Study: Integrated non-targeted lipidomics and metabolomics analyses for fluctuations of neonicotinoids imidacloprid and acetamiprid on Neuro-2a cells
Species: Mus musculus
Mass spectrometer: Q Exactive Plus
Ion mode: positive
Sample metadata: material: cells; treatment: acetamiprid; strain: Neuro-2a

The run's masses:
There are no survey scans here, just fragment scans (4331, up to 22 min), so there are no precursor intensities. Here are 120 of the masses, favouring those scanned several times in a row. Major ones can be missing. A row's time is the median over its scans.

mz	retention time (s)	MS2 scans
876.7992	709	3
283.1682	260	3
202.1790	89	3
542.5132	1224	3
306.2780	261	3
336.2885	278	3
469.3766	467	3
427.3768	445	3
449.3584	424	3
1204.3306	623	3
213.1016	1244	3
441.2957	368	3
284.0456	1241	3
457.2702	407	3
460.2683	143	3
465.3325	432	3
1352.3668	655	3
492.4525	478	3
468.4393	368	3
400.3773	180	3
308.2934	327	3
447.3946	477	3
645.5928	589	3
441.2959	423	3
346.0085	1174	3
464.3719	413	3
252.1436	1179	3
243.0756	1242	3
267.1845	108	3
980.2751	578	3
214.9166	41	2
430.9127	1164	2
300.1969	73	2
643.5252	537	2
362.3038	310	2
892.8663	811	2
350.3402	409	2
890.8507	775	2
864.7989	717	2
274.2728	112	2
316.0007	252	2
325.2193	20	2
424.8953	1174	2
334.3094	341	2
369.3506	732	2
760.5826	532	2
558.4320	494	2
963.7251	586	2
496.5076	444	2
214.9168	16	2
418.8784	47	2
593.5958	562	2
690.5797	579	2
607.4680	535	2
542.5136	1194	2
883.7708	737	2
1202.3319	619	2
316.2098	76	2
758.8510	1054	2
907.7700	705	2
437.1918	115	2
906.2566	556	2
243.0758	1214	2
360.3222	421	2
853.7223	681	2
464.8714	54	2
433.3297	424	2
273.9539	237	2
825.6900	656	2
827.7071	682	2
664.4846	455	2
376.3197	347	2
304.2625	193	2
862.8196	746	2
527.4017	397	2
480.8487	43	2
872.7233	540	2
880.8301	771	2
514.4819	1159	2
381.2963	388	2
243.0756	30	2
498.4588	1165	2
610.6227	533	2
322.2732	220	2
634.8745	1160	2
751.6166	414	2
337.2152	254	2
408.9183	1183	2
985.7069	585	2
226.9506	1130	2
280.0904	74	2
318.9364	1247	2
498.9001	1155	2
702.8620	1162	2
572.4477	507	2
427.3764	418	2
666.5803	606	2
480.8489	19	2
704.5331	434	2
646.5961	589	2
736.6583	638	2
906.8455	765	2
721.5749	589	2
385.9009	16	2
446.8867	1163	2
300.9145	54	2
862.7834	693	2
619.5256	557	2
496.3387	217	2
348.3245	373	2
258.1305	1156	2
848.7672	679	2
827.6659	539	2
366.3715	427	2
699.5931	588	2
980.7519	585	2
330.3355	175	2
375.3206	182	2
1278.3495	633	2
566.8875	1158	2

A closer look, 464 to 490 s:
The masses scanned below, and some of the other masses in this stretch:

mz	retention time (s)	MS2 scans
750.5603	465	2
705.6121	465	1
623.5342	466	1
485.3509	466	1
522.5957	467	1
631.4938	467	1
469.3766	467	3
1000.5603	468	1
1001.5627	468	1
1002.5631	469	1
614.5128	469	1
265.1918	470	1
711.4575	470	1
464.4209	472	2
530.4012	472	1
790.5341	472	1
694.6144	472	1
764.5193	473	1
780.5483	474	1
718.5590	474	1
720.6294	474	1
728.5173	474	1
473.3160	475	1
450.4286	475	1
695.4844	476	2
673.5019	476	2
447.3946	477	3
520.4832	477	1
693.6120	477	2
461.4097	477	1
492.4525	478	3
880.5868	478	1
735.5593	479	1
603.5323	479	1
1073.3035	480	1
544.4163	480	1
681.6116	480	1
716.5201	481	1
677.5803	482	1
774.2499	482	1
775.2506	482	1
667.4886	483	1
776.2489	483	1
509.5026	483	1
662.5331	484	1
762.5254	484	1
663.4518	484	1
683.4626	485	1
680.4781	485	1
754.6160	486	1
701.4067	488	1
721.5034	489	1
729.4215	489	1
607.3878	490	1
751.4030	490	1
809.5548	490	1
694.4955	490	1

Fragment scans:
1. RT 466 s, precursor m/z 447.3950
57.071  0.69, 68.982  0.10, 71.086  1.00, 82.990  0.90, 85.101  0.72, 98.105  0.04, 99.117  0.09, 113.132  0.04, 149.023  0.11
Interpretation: Likely formula C26H55O3P ([M+H]+, ion C26H56O3P+). Estimated probability 0.88.
Annotated peaks:
  113.132: C8H17+
  99.117: C7H15+
  85.101: C6H13+
  82.990: H4O3P+
  71.086: C5H11+
  57.071: C4H9+

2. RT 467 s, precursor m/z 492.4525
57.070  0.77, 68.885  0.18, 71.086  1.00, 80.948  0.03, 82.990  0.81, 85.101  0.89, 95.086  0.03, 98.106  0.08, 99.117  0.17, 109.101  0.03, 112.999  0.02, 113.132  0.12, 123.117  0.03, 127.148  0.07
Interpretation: Small ions: 127.148 C9H19+, 113.132 C8H17+, 99.117 C7H15+, 85.101 C6H13+, 71.086 C5H11+, 57.070 C4H9+.

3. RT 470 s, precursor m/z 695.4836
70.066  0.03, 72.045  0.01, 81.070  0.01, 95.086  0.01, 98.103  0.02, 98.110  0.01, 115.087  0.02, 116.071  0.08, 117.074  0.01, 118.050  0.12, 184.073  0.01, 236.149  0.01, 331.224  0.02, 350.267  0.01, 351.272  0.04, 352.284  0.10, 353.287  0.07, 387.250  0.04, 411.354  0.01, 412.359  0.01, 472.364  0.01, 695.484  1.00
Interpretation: Small ions: 118.050 C4H8NO3+, 116.071 C5H10NO2+, 115.087 C5H11N2O+, 95.086 C7H11+, 81.070 C6H9+, 72.045 C3H6NO+, 70.066 C4H8N+. Often a marker: 70.066 (proline immonium); isomers are possible.

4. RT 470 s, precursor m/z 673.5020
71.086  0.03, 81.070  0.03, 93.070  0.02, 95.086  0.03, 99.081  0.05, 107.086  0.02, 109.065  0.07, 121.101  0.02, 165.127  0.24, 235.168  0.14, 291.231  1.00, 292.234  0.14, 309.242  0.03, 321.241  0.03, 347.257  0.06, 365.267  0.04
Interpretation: [M+H]+ of C41H68O7; a weak lead is CCCCCc1cc(C)c(CCCCCCCCC(=O)OCC(CO)OC(=O)CCCCCCCCc2oc(CCCCC)cc2C)o1 or something close to it. Estimated probability 0.52.
Annotated peaks:
  347.257: C22H35O3+
  291.231: C19H31O2+
  235.168: C15H23O2+
  165.127: C11H17O+
  109.065: C7H9O+
  99.081: C6H11O+
Ranked candidates for C41H68O7 [M+H]+:
  CCCCCc1cc(C)c(CCCCCCCCC(=O)OCC(CO)OC(=O)CCCCCCCCc2oc(CCCCC)cc2C)o1: 0.41
  CCCCCc1cc(C)c(CCCCCCCCC(=O)OCC(CO)OC(=O)CCCCCCCCCCc2oc(CCC)cc2C)o1: 0.04
  something else: 0.55

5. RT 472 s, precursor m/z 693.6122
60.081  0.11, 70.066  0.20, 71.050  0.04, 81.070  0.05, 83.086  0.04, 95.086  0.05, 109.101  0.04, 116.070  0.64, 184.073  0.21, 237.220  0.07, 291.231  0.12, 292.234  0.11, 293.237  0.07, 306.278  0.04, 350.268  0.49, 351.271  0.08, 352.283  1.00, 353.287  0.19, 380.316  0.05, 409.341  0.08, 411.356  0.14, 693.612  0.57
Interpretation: Tentative formulas, best first: C42H81N2O5+ 0.72. If C42H81N2O5+: fragments: 411.356 C24H47N2O3+, 409.341 C24H45N2O3+, 380.316 C23H42NO3+, 352.283 C21H38NO3+, 350.268 C21H36NO3+, 291.231 C19H31O2+, 237.220 C16H29O+, 116.070 C5H10NO2+, 95.086 C7H11+, 81.070 C6H9+, 71.050 C4H7O+, 70.066 C4H8N+, 60.081 C3H10N+.

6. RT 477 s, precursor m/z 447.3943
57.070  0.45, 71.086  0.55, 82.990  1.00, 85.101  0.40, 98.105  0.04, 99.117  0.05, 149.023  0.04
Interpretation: Likely formula C26H55O3P ([M+H]+, ion C26H56O3P+). Estimated probability 0.88.
Annotated peaks:
  99.117: C7H15+
  85.101: C6H13+
  82.990: H4O3P+
  71.086: C5H11+
  57.070: C4H9+

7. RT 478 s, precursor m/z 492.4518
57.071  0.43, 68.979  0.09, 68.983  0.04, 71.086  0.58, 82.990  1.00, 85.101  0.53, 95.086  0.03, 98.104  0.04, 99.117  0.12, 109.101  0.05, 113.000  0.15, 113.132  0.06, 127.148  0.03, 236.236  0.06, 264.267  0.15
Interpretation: Small ions: 113.132 C8H17+, 99.117 C7H15+, 85.101 C6H13+, 71.086 C5H11+, 57.071 C4H9+.

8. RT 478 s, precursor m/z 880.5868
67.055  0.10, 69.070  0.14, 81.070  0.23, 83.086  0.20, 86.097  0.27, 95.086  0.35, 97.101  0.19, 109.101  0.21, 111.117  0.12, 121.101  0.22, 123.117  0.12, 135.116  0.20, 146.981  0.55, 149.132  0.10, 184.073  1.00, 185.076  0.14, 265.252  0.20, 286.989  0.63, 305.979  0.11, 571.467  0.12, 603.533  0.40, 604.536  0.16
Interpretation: Tentative composition C45H87NO13P+. Estimated probability 0.67.
Annotated peaks:
  603.533: C39H71O4+
  265.252: C18H33O+
  184.073: C5H15NO4P+
  149.132: C11H17+
  135.116: C10H15+
  111.117: C8H15+
  109.101: C8H13+
  97.101: C7H13+
  95.086: C7H11+
  83.086: C6H11+
  81.070: C6H9+
  69.070: C5H9+
  67.055: C5H7+

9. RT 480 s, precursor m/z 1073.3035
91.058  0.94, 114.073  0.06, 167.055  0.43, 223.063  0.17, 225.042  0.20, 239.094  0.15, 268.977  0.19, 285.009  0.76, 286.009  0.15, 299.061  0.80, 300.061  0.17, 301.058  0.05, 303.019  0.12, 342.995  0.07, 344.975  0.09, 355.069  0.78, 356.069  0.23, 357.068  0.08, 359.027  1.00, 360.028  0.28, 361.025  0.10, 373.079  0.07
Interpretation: Reads as siloxane background ion. Estimated probability 0.95.

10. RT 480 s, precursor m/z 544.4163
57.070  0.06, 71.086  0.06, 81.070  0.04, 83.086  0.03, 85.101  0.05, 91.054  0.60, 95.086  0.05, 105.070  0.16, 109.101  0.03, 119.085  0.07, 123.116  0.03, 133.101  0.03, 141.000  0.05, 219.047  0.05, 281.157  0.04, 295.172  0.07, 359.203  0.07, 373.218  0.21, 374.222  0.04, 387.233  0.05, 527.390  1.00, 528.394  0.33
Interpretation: Likely formula C34H54O2S ([M+NH4]+, ion C34H58NO2S+). Estimated probability 0.78.
Annotated peaks:
  527.390: C34H55O2S+ (loss of NH3)
  373.218: C23H33O2S+
  359.203: C22H31O2S+
  295.172: C17H27O2S+
  219.047: C12H11O2S+
  141.000: C6H5O2S+
  119.085: C9H11+
  105.070: C8H9+
  95.086: C7H11+
  91.054: C7H7+
  85.101: C6H13+
  71.086: C5H11+
  57.070: C4H9+
Ranked candidates for C34H54O2S [M+NH4]+:
  CCCCCCCCCCCc1ccc(S(=O)(=O)c2ccc(CCCCCCCCCCC)cc2)cc1 (in silico): 0.12
  something else: 0.88

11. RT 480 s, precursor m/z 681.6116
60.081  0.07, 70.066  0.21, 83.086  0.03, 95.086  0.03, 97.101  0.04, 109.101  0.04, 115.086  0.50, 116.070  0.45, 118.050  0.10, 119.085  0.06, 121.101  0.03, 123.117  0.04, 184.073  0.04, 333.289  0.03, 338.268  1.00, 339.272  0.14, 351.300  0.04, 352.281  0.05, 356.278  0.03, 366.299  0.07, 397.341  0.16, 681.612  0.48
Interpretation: Likely formula C41H80N2O5 ([M+H]+, ion C41H81N2O5+). Estimated probability 0.92.
Annotated peaks:
  681.612: precursor
  397.341: C23H45N2O3+
  366.299: C22H40NO3+
  338.268: C20H36NO3+
  119.085: C9H11+
  118.050: C4H8NO3+
  116.070: C5H10NO2+
  115.086: C5H11N2O+
  70.066: C4H8N+
  60.081: C3H10N+
Ranked candidates for C41H80N2O5 [M+H]+:
  5-amino-2-(8-icosanoyloxyhexadecanoylamino)pentanoic acid, CCCCCCCCCCCCCCCCCCCC(=O)OC(CCCCCCCC)CCCCCCC(=O)NC(CCCN)C(=O)O: 0.13
  CCCCCCCCCCCCCCCCCC(=O)OC(CCCCCCCCC)CCCCCCCC(=O)NC(CCCN)C(=O)O: 0.10
  CCCCCCCCCCCCCCCCCC(=O)OC(CCCCCCCCCCCCCCC)CC(=O)NC(CCCN)C(=O)O: 0.05
  CCCCCCCCCCCCCCCCCCCCC(=O)OC(CCCCCCC)CCCCCCC(=O)NC(CCCN)C(=O)O: 0.05
  something else: 0.67

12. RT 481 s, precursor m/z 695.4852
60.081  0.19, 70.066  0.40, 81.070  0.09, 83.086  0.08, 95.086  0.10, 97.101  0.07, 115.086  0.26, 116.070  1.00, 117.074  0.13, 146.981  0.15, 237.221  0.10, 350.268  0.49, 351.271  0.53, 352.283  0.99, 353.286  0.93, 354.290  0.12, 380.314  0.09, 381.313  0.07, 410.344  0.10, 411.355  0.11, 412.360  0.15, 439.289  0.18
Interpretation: Comes out with scan 4, and the two masses fit one molecule, C41H68O7, as [M+H]+ there and [M+Na]+ here. From this scan alone: Small ions: 116.070 C5H10NO2+, 115.086 C5H11N2O+, 97.101 C7H13+, 95.086 C7H11+, 83.086 C6H11+, 81.070 C6H9+, 70.066 C4H8N+, 60.081 C3H10N+. Often a marker: 70.066 (proline immonium); isomers are possible.

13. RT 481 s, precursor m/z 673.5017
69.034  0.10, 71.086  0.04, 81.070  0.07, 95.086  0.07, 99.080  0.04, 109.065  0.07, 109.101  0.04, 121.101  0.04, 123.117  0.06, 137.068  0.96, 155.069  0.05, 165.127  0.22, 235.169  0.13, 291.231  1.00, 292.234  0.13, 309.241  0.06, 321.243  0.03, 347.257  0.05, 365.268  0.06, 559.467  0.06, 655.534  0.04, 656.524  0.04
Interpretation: [M+H]+ of C41H68O7; a weak lead is CCCCCc1cc(C)c(CCCCCCCCC(=O)OCC(CO)OC(=O)CCCCCCCCc2oc(CCCCC)cc2C)o1 or something close to it. Estimated probability 0.52.
Annotated peaks:
  365.268: C22H37O4+
  347.257: C22H35O3+
  309.241: C19H33O3+
  291.231: C19H31O2+
  235.169: C15H23O2+
  165.127: C11H17O+
  155.069: C8H11O3+
  109.065: C7H9O+
  99.080: C6H11O+
  95.086: C7H11+
  81.070: C6H9+
  71.086: C5H11+
  69.034: C4H5O+
Ranked candidates for C41H68O7 [M+H]+:
  CCCCCc1cc(C)c(CCCCCCCCC(=O)OCC(CO)OC(=O)CCCCCCCCc2oc(CCCCC)cc2C)o1: 0.41
  CCCCCc1cc(C)c(CCCCCCCCC(=O)OCC(CO)OC(=O)CCCCCCCCCCc2oc(CCC)cc2C)o1: 0.04
  something else: 0.55

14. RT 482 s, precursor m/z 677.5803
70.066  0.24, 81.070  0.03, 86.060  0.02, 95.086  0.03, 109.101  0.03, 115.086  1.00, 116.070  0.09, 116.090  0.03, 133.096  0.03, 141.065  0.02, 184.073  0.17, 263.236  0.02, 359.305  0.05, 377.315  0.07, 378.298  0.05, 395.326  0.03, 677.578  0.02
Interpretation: [M+H]+ of C41H76N2O5; a weak lead is CCCC=CCC=CCCCCCCCC(=O)OC(CCCCCCCCCCC)CCCCCCCC(=O)NC(CCCN)C(=O)O or something close to it. Estimated probability 0.53.
Annotated peaks:
  677.578: precursor
  377.315: C23H41N2O2+
  359.305: C23H39N2O+
  116.070: C5H10NO2+
  115.086: C5H11N2O+
  70.066: C4H8N+

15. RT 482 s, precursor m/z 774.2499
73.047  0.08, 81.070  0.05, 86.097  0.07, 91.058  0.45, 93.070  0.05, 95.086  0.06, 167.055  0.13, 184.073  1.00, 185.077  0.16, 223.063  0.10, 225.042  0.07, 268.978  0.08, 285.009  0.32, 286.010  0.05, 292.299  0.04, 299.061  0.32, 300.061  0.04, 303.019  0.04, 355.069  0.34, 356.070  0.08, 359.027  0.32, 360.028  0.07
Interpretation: Reads as siloxane background ion. Estimated probability 0.95.

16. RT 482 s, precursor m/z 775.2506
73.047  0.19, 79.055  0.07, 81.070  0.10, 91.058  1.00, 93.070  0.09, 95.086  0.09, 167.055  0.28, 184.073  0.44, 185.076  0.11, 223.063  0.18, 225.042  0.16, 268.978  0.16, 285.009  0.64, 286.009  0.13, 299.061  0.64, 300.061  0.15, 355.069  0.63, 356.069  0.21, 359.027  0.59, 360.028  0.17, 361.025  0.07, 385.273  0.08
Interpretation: Reads as siloxane background ion. Estimated probability 0.95.

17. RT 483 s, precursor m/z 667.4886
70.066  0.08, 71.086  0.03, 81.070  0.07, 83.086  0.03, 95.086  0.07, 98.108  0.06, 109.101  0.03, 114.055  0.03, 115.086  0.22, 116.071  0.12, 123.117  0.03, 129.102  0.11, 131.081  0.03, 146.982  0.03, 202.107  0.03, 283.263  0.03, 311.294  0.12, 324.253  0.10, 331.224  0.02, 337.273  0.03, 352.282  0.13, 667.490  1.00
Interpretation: Small ions: 131.081 C5H11N2O2+, 129.102 C6H13N2O+, 116.071 C5H10NO2+, 115.086 C5H11N2O+, 114.055 C5H8NO2+, 109.101 C8H13+, 95.086 C7H11+, 83.086 C6H11+, 81.070 C6H9+, 71.086 C5H11+, 70.066 C4H8N+. Often a marker: 70.066 (proline immonium); isomers are possible.

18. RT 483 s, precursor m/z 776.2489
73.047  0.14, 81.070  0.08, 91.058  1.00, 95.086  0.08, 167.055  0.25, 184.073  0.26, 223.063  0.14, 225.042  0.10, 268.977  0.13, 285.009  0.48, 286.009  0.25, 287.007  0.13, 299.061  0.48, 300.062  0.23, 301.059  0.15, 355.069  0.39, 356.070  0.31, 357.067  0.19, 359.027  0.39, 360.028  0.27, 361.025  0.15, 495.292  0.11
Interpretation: Reads as siloxane background ion. Estimated probability 0.95.

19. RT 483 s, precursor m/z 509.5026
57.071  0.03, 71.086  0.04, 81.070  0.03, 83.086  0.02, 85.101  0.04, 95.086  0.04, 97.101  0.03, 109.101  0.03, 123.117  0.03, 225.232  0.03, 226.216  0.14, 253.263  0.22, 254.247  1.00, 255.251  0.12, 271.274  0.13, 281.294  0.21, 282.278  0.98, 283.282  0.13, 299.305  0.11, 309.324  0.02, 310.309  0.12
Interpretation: Likely N-[2-(tetradecanoylamino)ethyl]hexadecanamide, CCCCCCCCCCCCCCCC(=O)NCCNC(=O)CCCCCCCCCCCCC or a close isomer (C32H64N2O2, [M+H]+). Estimated probability 0.78.
Annotated peaks:
  310.309: C20H40NO+
  299.305: C18H39N2O+
  282.278: C18H36NO+
  281.294: C18H37N2+
  271.274: C16H35N2O+
  254.247: C16H32NO+
  253.263: C16H33N2+
  226.216: C14H28NO+
  95.086: C7H11+

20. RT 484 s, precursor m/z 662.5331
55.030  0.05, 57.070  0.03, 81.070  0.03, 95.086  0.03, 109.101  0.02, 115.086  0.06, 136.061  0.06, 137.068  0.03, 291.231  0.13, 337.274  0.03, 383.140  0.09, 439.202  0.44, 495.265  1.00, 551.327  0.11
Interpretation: Tentative composition C40H72NO6+. Another ion of the same compound would help confirm this. Much of the strong signal is not assigned to this ion.

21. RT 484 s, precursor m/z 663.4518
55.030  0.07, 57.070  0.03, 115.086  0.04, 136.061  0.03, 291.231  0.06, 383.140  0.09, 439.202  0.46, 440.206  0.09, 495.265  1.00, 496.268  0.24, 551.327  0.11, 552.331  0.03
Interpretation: Likely Tris(2,4-di-tert-butylphenyl)phosphate, CC(C)(C)c1ccc(OP(=O)(Oc2ccc(C(C)(C)C)cc2C(C)(C)C)Oc2ccc(C(C)(C)C)cc2C(C)(C)C)c(C(C)(C)C)c1 (C42H63O4P, [M+H]+). Estimated probability 0.81.
Annotated peaks:
  551.327: C34H48O4P+
  495.265: C30H40O4P+
  439.202: C26H32O4P+
  383.140: C22H24O4P+
Ranked candidates for C42H63O4P [M+H]+:
  Tris(2,4-di-tert-butylphenyl)phosphate, CC(C)(C)c1ccc(OP(=O)(Oc2ccc(C(C)(C)C)cc2C(C)(C)C)Oc2ccc(C(C)(C)C)cc2C(C)(C)C)c(C(C)(C)C)c1: 0.81
  something else: 0.19

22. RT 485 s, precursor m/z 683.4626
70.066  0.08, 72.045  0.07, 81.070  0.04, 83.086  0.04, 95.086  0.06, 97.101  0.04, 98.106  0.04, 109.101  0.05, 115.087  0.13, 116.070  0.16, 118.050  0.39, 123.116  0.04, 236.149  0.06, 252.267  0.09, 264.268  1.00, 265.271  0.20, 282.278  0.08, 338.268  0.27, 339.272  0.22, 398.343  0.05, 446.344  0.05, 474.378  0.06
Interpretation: Tentative composition C40H68KO6+. Another ion of the same compound would help confirm this. Much of the strong signal is not assigned to this ion.

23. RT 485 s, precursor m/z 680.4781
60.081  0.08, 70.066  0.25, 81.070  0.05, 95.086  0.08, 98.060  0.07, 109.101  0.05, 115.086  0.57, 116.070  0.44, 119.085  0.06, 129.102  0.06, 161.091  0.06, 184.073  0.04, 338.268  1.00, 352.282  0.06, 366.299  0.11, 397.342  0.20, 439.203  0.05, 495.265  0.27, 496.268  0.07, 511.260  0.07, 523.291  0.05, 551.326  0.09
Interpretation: The ion is C42H67NO4P+. Another ion of the same compound would help confirm this.

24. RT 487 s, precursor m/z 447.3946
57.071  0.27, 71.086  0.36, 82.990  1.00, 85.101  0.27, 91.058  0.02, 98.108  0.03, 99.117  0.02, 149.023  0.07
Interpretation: Likely formula C26H55O3P ([M+H]+, ion C26H56O3P+). Estimated probability 0.88.
Annotated peaks:
  85.101: C6H13+
  82.990: H4O3P+
  71.086: C5H11+
  57.071: C4H9+

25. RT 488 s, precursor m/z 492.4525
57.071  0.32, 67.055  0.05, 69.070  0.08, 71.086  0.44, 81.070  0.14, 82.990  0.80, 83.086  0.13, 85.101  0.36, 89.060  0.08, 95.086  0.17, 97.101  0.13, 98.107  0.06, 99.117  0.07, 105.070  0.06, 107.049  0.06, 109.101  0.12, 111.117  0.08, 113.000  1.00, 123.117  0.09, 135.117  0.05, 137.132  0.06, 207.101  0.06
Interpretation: Small ions: 137.132 C10H17+, 135.117 C10H15+, 111.117 C8H15+, 109.101 C8H13+, 107.049 C7H7O+, 105.070 C8H9+, 99.117 C7H15+, 97.101 C7H13+, 95.086 C7H11+, 89.060 C4H9O2+, 85.101 C6H13+, 83.086 C6H11+, 81.070 C6H9+, 71.086 C5H11+, 69.070 C5H9+, 67.055 C5H7+, 57.071 C4H9+.

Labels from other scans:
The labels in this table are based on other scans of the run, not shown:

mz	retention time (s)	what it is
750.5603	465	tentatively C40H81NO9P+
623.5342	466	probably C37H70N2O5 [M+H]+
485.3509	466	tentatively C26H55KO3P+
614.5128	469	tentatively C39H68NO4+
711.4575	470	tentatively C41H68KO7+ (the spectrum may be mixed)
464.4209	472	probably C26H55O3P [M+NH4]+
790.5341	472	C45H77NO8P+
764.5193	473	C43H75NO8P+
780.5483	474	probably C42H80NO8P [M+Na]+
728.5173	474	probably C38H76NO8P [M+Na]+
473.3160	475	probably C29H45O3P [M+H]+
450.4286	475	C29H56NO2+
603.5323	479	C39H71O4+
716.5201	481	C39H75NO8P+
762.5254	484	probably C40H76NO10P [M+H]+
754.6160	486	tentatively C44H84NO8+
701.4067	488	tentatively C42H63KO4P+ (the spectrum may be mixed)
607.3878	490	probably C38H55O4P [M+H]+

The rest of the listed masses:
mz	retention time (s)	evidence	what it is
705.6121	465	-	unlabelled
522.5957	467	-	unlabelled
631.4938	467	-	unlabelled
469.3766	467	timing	probably [M+Na]+ of the molecule that gives 464.4209 (C26H55O3P)
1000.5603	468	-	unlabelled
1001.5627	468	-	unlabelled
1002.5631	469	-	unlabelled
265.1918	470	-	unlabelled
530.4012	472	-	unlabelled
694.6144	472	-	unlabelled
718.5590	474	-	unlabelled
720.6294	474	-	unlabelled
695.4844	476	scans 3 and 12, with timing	probably [M+Na]+ of the molecule that gives 673.5019 (C41H68O7)
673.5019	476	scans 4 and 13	tentatively CCCCCc1cc(C)c(CCCCCCCCC(=O)OCC(CO)OC(=O)CCCCCCCCc2oc(CCCCC)cc2C)o1 or an isomer, C41H68O7 [M+H]+
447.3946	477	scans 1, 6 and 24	probably C26H55O3P [M+H]+
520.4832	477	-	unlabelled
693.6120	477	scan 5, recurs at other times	unlabelled (perhaps background, or a peak's tail)
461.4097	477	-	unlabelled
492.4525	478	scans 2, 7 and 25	unlabelled
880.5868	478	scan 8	tentatively C45H87NO13P+
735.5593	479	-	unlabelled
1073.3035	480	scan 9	probably a siloxane background ion
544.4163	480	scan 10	probably C34H54O2S [M+NH4]+
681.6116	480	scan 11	probably C41H80N2O5 [M+H]+
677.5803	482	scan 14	tentatively CCCC=CCC=CCCCCCCCC(=O)OC(CCCCCCCCCCC)CCCCCCCC(=O)NC(CCCN)C(=O)O or an isomer, C41H76N2O5 [M+H]+
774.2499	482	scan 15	probably a siloxane background ion
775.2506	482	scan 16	probably a siloxane background ion
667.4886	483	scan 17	unlabelled
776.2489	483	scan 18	probably a siloxane background ion
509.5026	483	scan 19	likely N-[2-(tetradecanoylamino)ethyl]hexadecanamide or an isomer, C32H64N2O2 [M+H]+, usually a lab contaminant
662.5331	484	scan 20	tentatively C40H72NO6+ (the spectrum may be mixed)
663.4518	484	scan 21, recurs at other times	likely Tris(2,4-di-tert-butylphenyl)phosphate, C42H63O4P [M+H]+, usually a lab contaminant (perhaps background, or a peak's tail)
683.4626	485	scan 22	tentatively C40H68KO6+ (the spectrum may be mixed)
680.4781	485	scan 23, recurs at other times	probably C42H67NO4P+ (perhaps background, or a peak's tail)
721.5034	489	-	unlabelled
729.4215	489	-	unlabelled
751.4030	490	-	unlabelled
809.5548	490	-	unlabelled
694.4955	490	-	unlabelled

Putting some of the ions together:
- At 472 s, 2 masses probably come from one molecule, C26H55O3P: 464.4209 [M+NH4]+ and 469.3766 [M+Na]+.
- At 476 s, 2 masses probably come from one molecule, tentatively CCCCCc1cc(C)c(CCCCCCCCC(=O)OCC(CO)OC(=O)CCCCCCCCc2oc(CCCCC)cc2C)o1 or an isomer (C41H68O7): 673.5019 [M+H]+ and 695.4844 [M+Na]+.